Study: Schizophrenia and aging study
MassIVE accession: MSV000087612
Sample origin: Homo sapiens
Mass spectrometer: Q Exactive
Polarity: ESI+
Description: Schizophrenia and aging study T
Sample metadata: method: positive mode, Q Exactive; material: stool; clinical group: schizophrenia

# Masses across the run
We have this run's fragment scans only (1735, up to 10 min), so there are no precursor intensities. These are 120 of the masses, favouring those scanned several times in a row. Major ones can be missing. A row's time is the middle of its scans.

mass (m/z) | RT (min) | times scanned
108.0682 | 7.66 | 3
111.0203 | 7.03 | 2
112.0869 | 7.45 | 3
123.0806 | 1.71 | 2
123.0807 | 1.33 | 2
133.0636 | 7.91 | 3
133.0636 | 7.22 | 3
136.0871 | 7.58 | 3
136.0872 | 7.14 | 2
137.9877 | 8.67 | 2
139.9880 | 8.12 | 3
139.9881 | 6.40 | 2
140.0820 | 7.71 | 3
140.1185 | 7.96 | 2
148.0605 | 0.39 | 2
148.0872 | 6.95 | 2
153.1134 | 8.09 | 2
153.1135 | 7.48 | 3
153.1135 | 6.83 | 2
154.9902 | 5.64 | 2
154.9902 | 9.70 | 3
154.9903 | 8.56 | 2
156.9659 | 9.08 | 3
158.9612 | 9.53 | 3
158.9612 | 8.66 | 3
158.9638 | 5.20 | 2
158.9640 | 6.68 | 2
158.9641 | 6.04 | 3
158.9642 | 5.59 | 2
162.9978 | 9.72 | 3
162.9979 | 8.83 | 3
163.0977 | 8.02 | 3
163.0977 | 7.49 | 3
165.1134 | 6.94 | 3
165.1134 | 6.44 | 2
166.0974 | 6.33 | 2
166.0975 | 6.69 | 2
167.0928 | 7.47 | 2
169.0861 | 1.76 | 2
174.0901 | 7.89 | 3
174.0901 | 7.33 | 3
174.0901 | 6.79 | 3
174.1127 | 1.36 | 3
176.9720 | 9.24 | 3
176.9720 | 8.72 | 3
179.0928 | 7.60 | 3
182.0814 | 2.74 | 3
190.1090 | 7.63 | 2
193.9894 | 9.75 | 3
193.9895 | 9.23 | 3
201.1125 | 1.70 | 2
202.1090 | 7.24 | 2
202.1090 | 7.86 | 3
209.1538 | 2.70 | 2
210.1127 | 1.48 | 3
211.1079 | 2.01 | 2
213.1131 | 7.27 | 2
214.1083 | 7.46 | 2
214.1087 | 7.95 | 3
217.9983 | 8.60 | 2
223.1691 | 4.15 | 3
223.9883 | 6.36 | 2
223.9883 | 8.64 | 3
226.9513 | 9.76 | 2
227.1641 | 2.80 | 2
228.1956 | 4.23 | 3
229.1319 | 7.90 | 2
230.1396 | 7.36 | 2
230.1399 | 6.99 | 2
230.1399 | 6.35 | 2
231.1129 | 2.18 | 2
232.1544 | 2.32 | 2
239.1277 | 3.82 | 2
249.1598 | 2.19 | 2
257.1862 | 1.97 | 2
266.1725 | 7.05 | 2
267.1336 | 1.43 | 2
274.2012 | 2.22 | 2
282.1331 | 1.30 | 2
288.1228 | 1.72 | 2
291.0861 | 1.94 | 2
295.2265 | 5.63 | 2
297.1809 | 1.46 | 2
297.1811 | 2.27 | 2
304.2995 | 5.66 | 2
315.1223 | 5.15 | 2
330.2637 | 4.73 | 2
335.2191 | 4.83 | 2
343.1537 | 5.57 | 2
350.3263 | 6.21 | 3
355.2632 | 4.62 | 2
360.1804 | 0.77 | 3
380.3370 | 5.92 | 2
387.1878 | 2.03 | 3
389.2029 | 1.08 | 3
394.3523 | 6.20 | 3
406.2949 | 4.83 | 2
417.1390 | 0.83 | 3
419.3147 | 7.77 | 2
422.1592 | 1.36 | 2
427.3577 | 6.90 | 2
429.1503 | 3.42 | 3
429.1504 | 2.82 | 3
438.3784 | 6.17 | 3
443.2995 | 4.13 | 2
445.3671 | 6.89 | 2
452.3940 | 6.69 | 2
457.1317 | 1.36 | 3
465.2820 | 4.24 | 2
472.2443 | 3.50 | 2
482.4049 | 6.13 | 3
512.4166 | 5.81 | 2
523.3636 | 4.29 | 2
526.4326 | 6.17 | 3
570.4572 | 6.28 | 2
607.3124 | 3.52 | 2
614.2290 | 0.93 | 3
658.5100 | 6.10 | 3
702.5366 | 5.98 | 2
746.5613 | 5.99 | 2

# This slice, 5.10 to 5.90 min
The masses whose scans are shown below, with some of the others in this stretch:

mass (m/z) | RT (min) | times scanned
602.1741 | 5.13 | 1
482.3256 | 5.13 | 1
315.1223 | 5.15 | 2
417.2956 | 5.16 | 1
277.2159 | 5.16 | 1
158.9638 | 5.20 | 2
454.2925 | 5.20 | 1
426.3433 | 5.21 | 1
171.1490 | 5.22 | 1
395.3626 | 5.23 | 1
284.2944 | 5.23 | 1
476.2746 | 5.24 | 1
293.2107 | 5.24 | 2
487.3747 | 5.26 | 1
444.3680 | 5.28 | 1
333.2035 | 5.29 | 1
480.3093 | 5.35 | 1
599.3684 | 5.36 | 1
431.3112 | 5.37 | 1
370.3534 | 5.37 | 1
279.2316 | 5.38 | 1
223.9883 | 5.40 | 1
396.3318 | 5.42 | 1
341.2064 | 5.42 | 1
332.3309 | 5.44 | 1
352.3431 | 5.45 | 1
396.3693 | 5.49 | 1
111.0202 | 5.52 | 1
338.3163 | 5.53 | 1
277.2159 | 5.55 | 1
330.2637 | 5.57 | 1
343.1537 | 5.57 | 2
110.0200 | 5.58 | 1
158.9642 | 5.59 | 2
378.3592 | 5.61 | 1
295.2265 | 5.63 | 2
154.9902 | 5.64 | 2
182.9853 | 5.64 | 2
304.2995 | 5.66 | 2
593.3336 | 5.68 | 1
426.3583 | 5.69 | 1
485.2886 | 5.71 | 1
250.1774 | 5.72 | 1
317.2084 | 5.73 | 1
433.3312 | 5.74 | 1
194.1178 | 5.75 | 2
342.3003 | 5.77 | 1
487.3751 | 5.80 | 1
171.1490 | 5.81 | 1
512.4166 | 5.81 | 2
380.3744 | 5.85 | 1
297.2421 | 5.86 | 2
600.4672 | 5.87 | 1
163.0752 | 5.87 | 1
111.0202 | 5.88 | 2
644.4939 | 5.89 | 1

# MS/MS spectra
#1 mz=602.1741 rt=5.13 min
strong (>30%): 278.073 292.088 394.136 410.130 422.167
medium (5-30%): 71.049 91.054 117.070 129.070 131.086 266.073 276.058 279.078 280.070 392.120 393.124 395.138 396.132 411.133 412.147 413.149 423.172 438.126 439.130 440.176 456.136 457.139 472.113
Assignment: Low-mass fragments fit 131.086 C10H11+, 129.070 C10H9+, 117.070 C9H9+, 91.054 C7H7+, 71.049 C4H7O+. Formula: undetermined. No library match.

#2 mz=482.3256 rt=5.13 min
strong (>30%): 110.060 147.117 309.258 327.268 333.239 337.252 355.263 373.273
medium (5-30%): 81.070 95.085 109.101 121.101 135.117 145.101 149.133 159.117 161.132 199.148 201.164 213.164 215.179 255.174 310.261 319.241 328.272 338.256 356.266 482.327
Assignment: C30H44NO4+; most likely C30H43NO4 as [M+H]+. No structure assigned. (p = 0.86).
Peak assignments:
  482.327 C30H44NO4+ (precursor)
  373.273 C24H37O3+
  355.263 C24H35O2+
  337.252 C24H33O+
  327.268 C23H35O+
  319.241 C24H31+
  309.258 C23H33+
  255.174 C18H23O+
  215.179 C16H23+
  213.164 C16H21+
  201.164 C15H21+
  199.148 C15H19+
  161.132 C12H17+
  159.117 C12H15+
  149.133 C11H17+
  147.117 C11H15+
  145.101 C11H13+
  135.117 C10H15+
  121.101 C9H13+
  110.060 C6H8NO+
  109.101 C8H13+
  95.085 C7H11+
  81.070 C6H9+

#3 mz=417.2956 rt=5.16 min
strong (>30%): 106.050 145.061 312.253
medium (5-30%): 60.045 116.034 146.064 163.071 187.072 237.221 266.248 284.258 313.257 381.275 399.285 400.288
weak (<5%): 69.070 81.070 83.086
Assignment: C21H41N2O6+; most likely C21H40N2O6 as [M+H]+. No structure assigned. (p = 1.00).
Candidates for C21H40N2O6 [M+H]+, with the chance of each:
  CCCCCCCCCCCCCC(O)CC(=O)NCC(=O)NC(CO)C(=O)O (in silico), p=0.15
  CC(C)CCCCCCCCCCC(O)CC(=O)NCC(=O)NC(CO)C(=O)O (in silico), p=0.06
  other, p=0.79
Peak assignments:
  399.285 C21H39N2O5+
  381.275 C21H37N2O4+
  312.253 C18H34NO3+
  284.258 C17H34NO2+
  266.248 C17H32NO+
  237.221 C16H29O+
  187.072 C7H11N2O4+
  163.071 C5H11N2O4+
  145.061 C5H9N2O3+
  116.034 C4H6NO3+
  106.050 C3H8NO3+
  83.086 C6H11+
  81.070 C6H9+
  69.070 C5H9+
  60.045 C2H6NO+

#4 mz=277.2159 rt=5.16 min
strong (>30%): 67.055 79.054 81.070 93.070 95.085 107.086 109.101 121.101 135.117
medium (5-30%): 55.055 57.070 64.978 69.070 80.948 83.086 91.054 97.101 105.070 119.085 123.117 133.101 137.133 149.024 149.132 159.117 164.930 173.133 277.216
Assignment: The ion is C18H29O2+. (p = 1.00).
Peak assignments:
  277.216 C18H29O2+ (precursor)
  173.133 C13H17+
  159.117 C12H15+
  149.132 C11H17+
  137.133 C10H17+
  135.117 C10H15+
  133.101 C10H13+
  123.117 C9H15+
  121.101 C9H13+
  119.085 C9H11+
  109.101 C8H13+
  107.086 C8H11+
  105.070 C8H9+
  97.101 C7H13+
  95.085 C7H11+
  93.070 C7H9+
  91.054 C7H7+
  83.086 C6H11+
  81.070 C6H9+
  79.054 C6H7+
  69.070 C5H9+
  67.055 C5H7+
  57.070 C4H9+
  55.055 C4H7+

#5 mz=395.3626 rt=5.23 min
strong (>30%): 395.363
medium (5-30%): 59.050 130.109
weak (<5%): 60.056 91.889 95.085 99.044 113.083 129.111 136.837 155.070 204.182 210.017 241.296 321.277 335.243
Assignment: Low-mass fragments fit 155.070 C8H11O3+, 99.044 C5H7O2+, 95.085 C7H11+, 59.050 C3H7O+. Formula: undetermined. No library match.

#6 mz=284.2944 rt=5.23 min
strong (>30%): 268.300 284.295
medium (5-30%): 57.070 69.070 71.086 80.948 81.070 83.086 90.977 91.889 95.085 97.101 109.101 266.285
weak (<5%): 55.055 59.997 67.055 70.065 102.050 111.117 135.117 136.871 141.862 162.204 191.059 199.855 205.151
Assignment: C18H38NO+; most likely C18H37NO as [M+H]+. No structure assigned. (p = 0.77).
Peak assignments:
  284.295 C18H38NO+ (precursor)
  266.285 C18H36N+
  135.117 C10H15+
  111.117 C8H15+
  109.101 C8H13+
  97.101 C7H13+
  95.085 C7H11+
  83.086 C6H11+
  81.070 C6H9+
  71.086 C5H11+
  70.065 C4H8N+
  69.070 C5H9+
  67.055 C5H7+
  57.070 C4H9+
  55.055 C4H7+

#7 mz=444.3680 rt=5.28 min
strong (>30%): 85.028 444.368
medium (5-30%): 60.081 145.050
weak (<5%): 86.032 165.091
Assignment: Fragments are those of a acylcarnitine. Mass fits CAR 18:0;O, C25H49NO5, as [M+H]+.
Peak assignments:
  444.368 C25H50NO5+ (precursor)
  165.091 C10H13O2+
  145.050 C6H9O4+
  85.028 C4H5O2+
  60.081 C3H10N+

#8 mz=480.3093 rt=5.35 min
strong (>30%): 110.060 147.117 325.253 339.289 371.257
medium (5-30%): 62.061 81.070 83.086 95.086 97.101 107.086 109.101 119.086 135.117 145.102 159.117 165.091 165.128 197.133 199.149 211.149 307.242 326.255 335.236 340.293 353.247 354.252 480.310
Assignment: C30H42NO4+; most likely C30H41NO4 as [M+H]+. No structure assigned. (p = 0.73).
Candidates for C30H41NO4 [M+H]+, with the chance of each:
  CC(CCC(=O)Nc1ccc(O)cc1)C1CCC2C3CCC4CC(=O)CCC4(C)C3CC(=O)C12C (in silico), p=0.09
  CC(CCC(=O)Nc1ccccc1O)C1CCC2C3CCC4CC(=O)CCC4(C)C3CC(=O)C12C (in silico), p=0.06
  other, p=0.85
Peak assignments:
  480.310 C30H42NO4+ (precursor)
  371.257 C24H35O3+
  353.247 C24H33O2+
  335.236 C24H31O+
  325.253 C23H33O+
  307.242 C23H31+
  211.149 C16H19+
  197.133 C15H17+
  165.128 C11H17O+
  165.091 C10H13O2+
  159.117 C12H15+
  147.117 C11H15+
  145.102 C11H13+
  135.117 C10H15+
  119.086 C9H11+
  110.060 C6H8NO+
  109.101 C8H13+
  107.086 C8H11+
  97.101 C7H13+
  95.086 C7H11+
  83.086 C6H11+
  81.070 C6H9+
  62.061 C2H8NO+

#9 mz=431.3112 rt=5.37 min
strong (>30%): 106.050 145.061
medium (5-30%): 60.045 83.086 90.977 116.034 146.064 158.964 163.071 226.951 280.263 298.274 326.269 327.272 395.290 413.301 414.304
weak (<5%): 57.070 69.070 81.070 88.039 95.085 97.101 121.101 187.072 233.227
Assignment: C22H43N2O6+; most likely C22H42N2O6 as [M+H]+. No structure assigned. (p = 0.99). Likely class: Carboxylic acids and derivatives.
Peak assignments:
  413.301 C22H41N2O5+
  395.290 C22H39N2O4+
  326.269 C19H36NO3+
  298.274 C18H36NO2+
  280.263 C18H34NO+
  233.227 C17H29+
  187.072 C7H11N2O4+
  163.071 C5H11N2O4+
  145.061 C5H9N2O3+
  121.101 C9H13+
  116.034 C4H6NO3+
  106.050 C3H8NO3+
  97.101 C7H13+
  95.085 C7H11+
  88.039 C3H6NO2+
  83.086 C6H11+
  81.070 C6H9+
  69.070 C5H9+
  60.045 C2H6NO+
  57.070 C4H9+

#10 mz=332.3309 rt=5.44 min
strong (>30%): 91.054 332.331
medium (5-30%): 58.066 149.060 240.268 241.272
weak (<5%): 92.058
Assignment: Benzyl-dimethyl-tetradecylammonium, CCCCCCCCCCCCCC[N+](C)(C)Cc1ccccc1 or a close isomer (C23H42N, [M]+). (p = 0.95).
Peak assignments:
  332.331 C23H42N+ (precursor)
  240.268 C16H34N+
  91.054 C7H7+
  58.066 C3H8N+

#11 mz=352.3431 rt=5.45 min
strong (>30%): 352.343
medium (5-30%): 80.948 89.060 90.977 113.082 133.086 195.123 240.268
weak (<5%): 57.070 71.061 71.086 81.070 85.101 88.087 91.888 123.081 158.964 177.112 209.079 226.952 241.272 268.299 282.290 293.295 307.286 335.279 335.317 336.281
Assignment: Losses from the precursor: NH3 to 335.317, C2H7N to 307.286. Low-mass fragments fit 133.086 C6H13O3+, 123.081 C8H11O+, 113.082 C4H9N4+, 89.060 C4H9O2+, 88.087 C3H10N3+, 85.101 C6H13+, 81.070 C6H9+, 71.086 C5H11+, 71.061 C3H7N2+, 57.070 C4H9+. Formula: undetermined. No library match.

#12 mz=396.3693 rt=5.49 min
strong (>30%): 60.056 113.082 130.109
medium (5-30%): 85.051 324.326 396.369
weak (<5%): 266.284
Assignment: Low-mass fragments fit 113.082 C4H9N4+. Ranked ion formulas (unconfirmed): C22H46N5O+, score 0.16. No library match.

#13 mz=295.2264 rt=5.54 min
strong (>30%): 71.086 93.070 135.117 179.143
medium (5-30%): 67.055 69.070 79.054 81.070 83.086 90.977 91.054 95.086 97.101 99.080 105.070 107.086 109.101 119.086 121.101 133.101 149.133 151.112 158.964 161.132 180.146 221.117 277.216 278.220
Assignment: C18H30O3, seen as [M+H]+: FA 18:3;O.
Peak assignments:
  277.216 C18H29O2+
  179.143 C12H19O+
  161.132 C12H17+
  151.112 C10H15O+
  149.133 C11H17+
  135.117 C10H15+
  133.101 C10H13+
  121.101 C9H13+
  119.086 C9H11+
  109.101 C8H13+
  107.086 C8H11+
  105.070 C8H9+
  99.080 C6H11O+
  97.101 C7H13+
  95.086 C7H11+
  93.070 C7H9+
  91.054 C7H7+
  83.086 C6H11+
  81.070 C6H9+
  79.054 C6H7+
  71.086 C5H11+
  69.070 C5H9+
  67.055 C5H7+

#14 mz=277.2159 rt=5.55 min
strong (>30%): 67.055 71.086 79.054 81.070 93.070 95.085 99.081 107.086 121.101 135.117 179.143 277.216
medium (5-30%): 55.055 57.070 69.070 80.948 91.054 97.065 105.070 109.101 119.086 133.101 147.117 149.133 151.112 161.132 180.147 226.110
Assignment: Elutes with scan 13, and the two masses fit one molecule, C18H30O3, as [M+H]+ there and [M+H-H2O]+ here. The ion is then C18H29O2+.
Peak assignments:
  277.216 C18H29O2+ (precursor)
  179.143 C12H19O+
  161.132 C12H17+
  151.112 C10H15O+
  149.133 C11H17+
  147.117 C11H15+
  135.117 C10H15+
  133.101 C10H13+
  121.101 C9H13+
  119.086 C9H11+
  109.101 C8H13+
  107.086 C8H11+
  105.070 C8H9+
  99.081 C6H11O+
  97.065 C6H9O+
  95.085 C7H11+
  93.070 C7H9+
  91.054 C7H7+
  81.070 C6H9+
  79.054 C6H7+
  71.086 C5H11+
  69.070 C5H9+
  67.055 C5H7+
  57.070 C4H9+
  55.055 C4H7+

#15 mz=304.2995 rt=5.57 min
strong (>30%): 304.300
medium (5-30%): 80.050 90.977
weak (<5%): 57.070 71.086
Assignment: Cetylpyridinium, CCCCCCCCCCCCCCCC[n+]1ccccc1 or a close isomer (C21H38N, [M]+). (p = 0.92). Likely class: Pyridines and derivatives.
Peak assignments:
  304.300 C21H38N+ (precursor)
  80.050 C5H6N+
  71.086 C5H11+
  57.070 C4H9+

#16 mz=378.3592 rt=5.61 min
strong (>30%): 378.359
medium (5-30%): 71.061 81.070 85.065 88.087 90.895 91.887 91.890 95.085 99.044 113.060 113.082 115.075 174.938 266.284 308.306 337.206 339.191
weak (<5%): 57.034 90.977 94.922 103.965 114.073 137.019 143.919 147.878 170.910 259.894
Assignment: Low-mass fragments fit 115.075 C6H11O2+, 113.082 C4H9N4+, 113.060 C6H9O2+, 99.044 C5H7O2+, 95.085 C7H11+, 88.087 C3H10N3+, 85.065 C5H9O+, 81.070 C6H9+, 71.061 C3H7N2+, 57.034 C3H5O+. Formula: undetermined. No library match.

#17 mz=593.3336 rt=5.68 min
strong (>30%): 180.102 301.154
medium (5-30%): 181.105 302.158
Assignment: The ion is C33H45N4O6+. (p = 1.00).
Peak assignments:
  301.154 C17H21N2O3+
  180.102 C10H14NO2+

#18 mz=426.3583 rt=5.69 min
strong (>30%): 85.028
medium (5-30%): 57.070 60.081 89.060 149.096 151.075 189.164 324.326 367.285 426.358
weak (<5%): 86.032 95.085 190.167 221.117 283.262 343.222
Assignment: acylcarnitine; CAR 18:1; C25H47NO4; [M+H]+.
Peak assignments:
  426.358 C25H48NO4+ (precursor)
  367.285 C22H39O4+
  324.326 C21H42NO+
  283.262 C18H35O2+
  221.117 C13H17O3+
  189.164 C14H21+
  151.075 C9H11O2+
  149.096 C10H13O+
  95.085 C7H11+
  85.028 C4H5O2+
  60.081 C3H10N+
  57.070 C4H9+

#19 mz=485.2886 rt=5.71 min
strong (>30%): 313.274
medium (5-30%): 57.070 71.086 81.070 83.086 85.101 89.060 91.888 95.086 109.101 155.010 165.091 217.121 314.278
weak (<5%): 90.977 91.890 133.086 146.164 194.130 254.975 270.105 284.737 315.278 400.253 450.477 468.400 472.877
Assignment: Probably LPG 16:0, C22H45O9P, as [M+H]+. (p = 0.75).
Peak assignments:
  313.274 C19H37O3+
  165.091 C10H13O2+
  155.010 C3H8O5P+
  133.086 C6H13O3+
  109.101 C8H13+
  95.086 C7H11+
  89.060 C4H9O2+
  85.101 C6H13+
  83.086 C6H11+
  81.070 C6H9+
  71.086 C5H11+
  57.070 C4H9+

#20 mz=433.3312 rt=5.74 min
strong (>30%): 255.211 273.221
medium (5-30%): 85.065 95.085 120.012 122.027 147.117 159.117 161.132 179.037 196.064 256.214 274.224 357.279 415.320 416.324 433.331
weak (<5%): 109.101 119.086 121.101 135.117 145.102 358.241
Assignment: C27H45O4+; most likely C27H44O4 as [M+H]+. No structure assigned. (p = 0.95).
Peak assignments:
  433.331 C27H45O4+ (precursor)
  415.320 C27H43O3+
  357.279 C24H37O2+
  273.221 C19H29O+
  255.211 C19H27+
  161.132 C12H17+
  159.117 C12H15+
  147.117 C11H15+
  145.102 C11H13+
  135.117 C10H15+
  121.101 C9H13+
  119.086 C9H11+
  109.101 C8H13+
  95.085 C7H11+
  85.065 C5H9O+

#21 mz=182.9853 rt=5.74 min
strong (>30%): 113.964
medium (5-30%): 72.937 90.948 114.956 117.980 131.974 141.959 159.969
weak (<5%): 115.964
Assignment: Likely inorganic or metal-containing ion. (p = 0.80)

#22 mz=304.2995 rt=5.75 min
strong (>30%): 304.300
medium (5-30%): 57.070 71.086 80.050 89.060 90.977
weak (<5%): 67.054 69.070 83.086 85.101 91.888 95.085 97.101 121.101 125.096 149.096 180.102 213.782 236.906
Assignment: The ion is C21H38N+. (p = 0.99). Likely class: Pyridines and derivatives.
Peak assignments:
  304.300 C21H38N+ (precursor)
  121.101 C9H13+
  97.101 C7H13+
  95.085 C7H11+
  85.101 C6H13+
  83.086 C6H11+
  80.050 C5H6N+
  71.086 C5H11+
  69.070 C5H9+
  67.054 C5H7+
  57.070 C4H9+

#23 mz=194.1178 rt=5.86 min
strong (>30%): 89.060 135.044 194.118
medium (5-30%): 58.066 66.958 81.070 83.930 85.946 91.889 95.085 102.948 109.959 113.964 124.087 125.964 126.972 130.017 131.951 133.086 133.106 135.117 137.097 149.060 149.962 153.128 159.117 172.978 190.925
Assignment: Ion formula probably C11H16NO2+. This scan alone may not settle the call.

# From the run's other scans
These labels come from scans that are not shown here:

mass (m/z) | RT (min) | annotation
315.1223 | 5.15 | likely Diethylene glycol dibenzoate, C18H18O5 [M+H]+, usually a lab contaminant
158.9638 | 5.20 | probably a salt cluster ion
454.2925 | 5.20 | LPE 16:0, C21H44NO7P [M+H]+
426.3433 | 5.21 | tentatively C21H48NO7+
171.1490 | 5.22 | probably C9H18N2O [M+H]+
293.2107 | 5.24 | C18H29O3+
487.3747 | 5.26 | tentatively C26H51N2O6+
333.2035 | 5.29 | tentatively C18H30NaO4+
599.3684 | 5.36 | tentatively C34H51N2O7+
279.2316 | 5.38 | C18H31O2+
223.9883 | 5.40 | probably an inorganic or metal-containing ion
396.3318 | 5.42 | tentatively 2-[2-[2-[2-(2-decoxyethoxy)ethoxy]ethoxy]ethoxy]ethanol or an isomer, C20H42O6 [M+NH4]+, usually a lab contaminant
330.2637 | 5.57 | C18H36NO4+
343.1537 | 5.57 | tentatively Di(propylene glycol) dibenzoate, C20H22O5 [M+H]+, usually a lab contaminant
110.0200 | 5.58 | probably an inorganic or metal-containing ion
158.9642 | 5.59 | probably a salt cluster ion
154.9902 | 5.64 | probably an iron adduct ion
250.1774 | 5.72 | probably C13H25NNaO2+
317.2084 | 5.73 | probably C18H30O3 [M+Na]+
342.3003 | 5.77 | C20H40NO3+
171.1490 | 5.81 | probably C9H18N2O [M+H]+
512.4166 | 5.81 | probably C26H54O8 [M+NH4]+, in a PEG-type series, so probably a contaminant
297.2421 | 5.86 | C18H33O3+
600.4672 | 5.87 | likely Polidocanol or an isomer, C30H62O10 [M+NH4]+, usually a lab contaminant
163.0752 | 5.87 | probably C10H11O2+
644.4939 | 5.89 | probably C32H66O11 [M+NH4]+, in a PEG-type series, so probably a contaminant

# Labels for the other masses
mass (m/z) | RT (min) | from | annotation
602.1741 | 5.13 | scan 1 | unassigned
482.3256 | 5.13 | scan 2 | probably C30H43NO4 [M+H]+
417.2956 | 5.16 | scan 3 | probably C21H40N2O6 [M+H]+
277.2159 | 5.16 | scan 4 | C18H29O2+
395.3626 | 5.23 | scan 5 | unassigned
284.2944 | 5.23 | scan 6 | probably C18H37NO [M+H]+
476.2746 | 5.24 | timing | probably [M+Na]+ of the molecule that gives 454.2925 (LPE 16:0)
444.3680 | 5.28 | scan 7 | CAR 18:0;O, C25H49NO5 [M+H]+
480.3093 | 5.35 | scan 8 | probably C30H41NO4 [M+H]+
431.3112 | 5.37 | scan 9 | probably C22H42N2O6 [M+H]+
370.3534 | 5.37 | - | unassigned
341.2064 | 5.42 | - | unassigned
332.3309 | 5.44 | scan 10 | Benzyl-dimethyl-tetradecylammonium or an isomer, C23H42N [M]+, usually a lab contaminant
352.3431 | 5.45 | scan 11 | unassigned
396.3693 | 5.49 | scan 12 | unassigned
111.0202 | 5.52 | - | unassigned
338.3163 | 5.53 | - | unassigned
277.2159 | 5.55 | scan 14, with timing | probably [M+H-H2O]+ of the molecule that gives 295.2265 (putatively FA 18:3;O)
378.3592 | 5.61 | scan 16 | unassigned
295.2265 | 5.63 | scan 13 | putatively FA 18:3;O, C18H30O3 [M+H]+
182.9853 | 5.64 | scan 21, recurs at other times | probably an inorganic or metal-containing ion (perhaps background, or a peak's tail)
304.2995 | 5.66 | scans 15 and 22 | Cetylpyridinium or an isomer, C21H38N [M]+, usually a lab contaminant
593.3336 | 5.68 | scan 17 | C33H45N4O6+
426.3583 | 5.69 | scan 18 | CAR 18:1, C25H47NO4 [M+H]+
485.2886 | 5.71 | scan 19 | likely LPG 16:0, C22H45O9P [M+H]+
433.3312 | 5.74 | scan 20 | probably C27H44O4 [M+H]+
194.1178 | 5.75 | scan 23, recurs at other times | tentatively C11H16NO2+ (perhaps background, or a peak's tail)
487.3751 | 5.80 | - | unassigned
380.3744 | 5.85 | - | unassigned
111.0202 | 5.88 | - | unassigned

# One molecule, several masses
- At 5.20 min, 2 masses probably come from one molecule, LPE 16:0 (C21H44NO7P): 454.2925 [M+H]+ and 476.2746 [M+Na]+.
- At 5.63 min, 2 masses probably come from one molecule, putatively FA 18:3;O (C18H30O3): 295.2265 [M+H]+ and 277.2159 [M+H-H2O]+.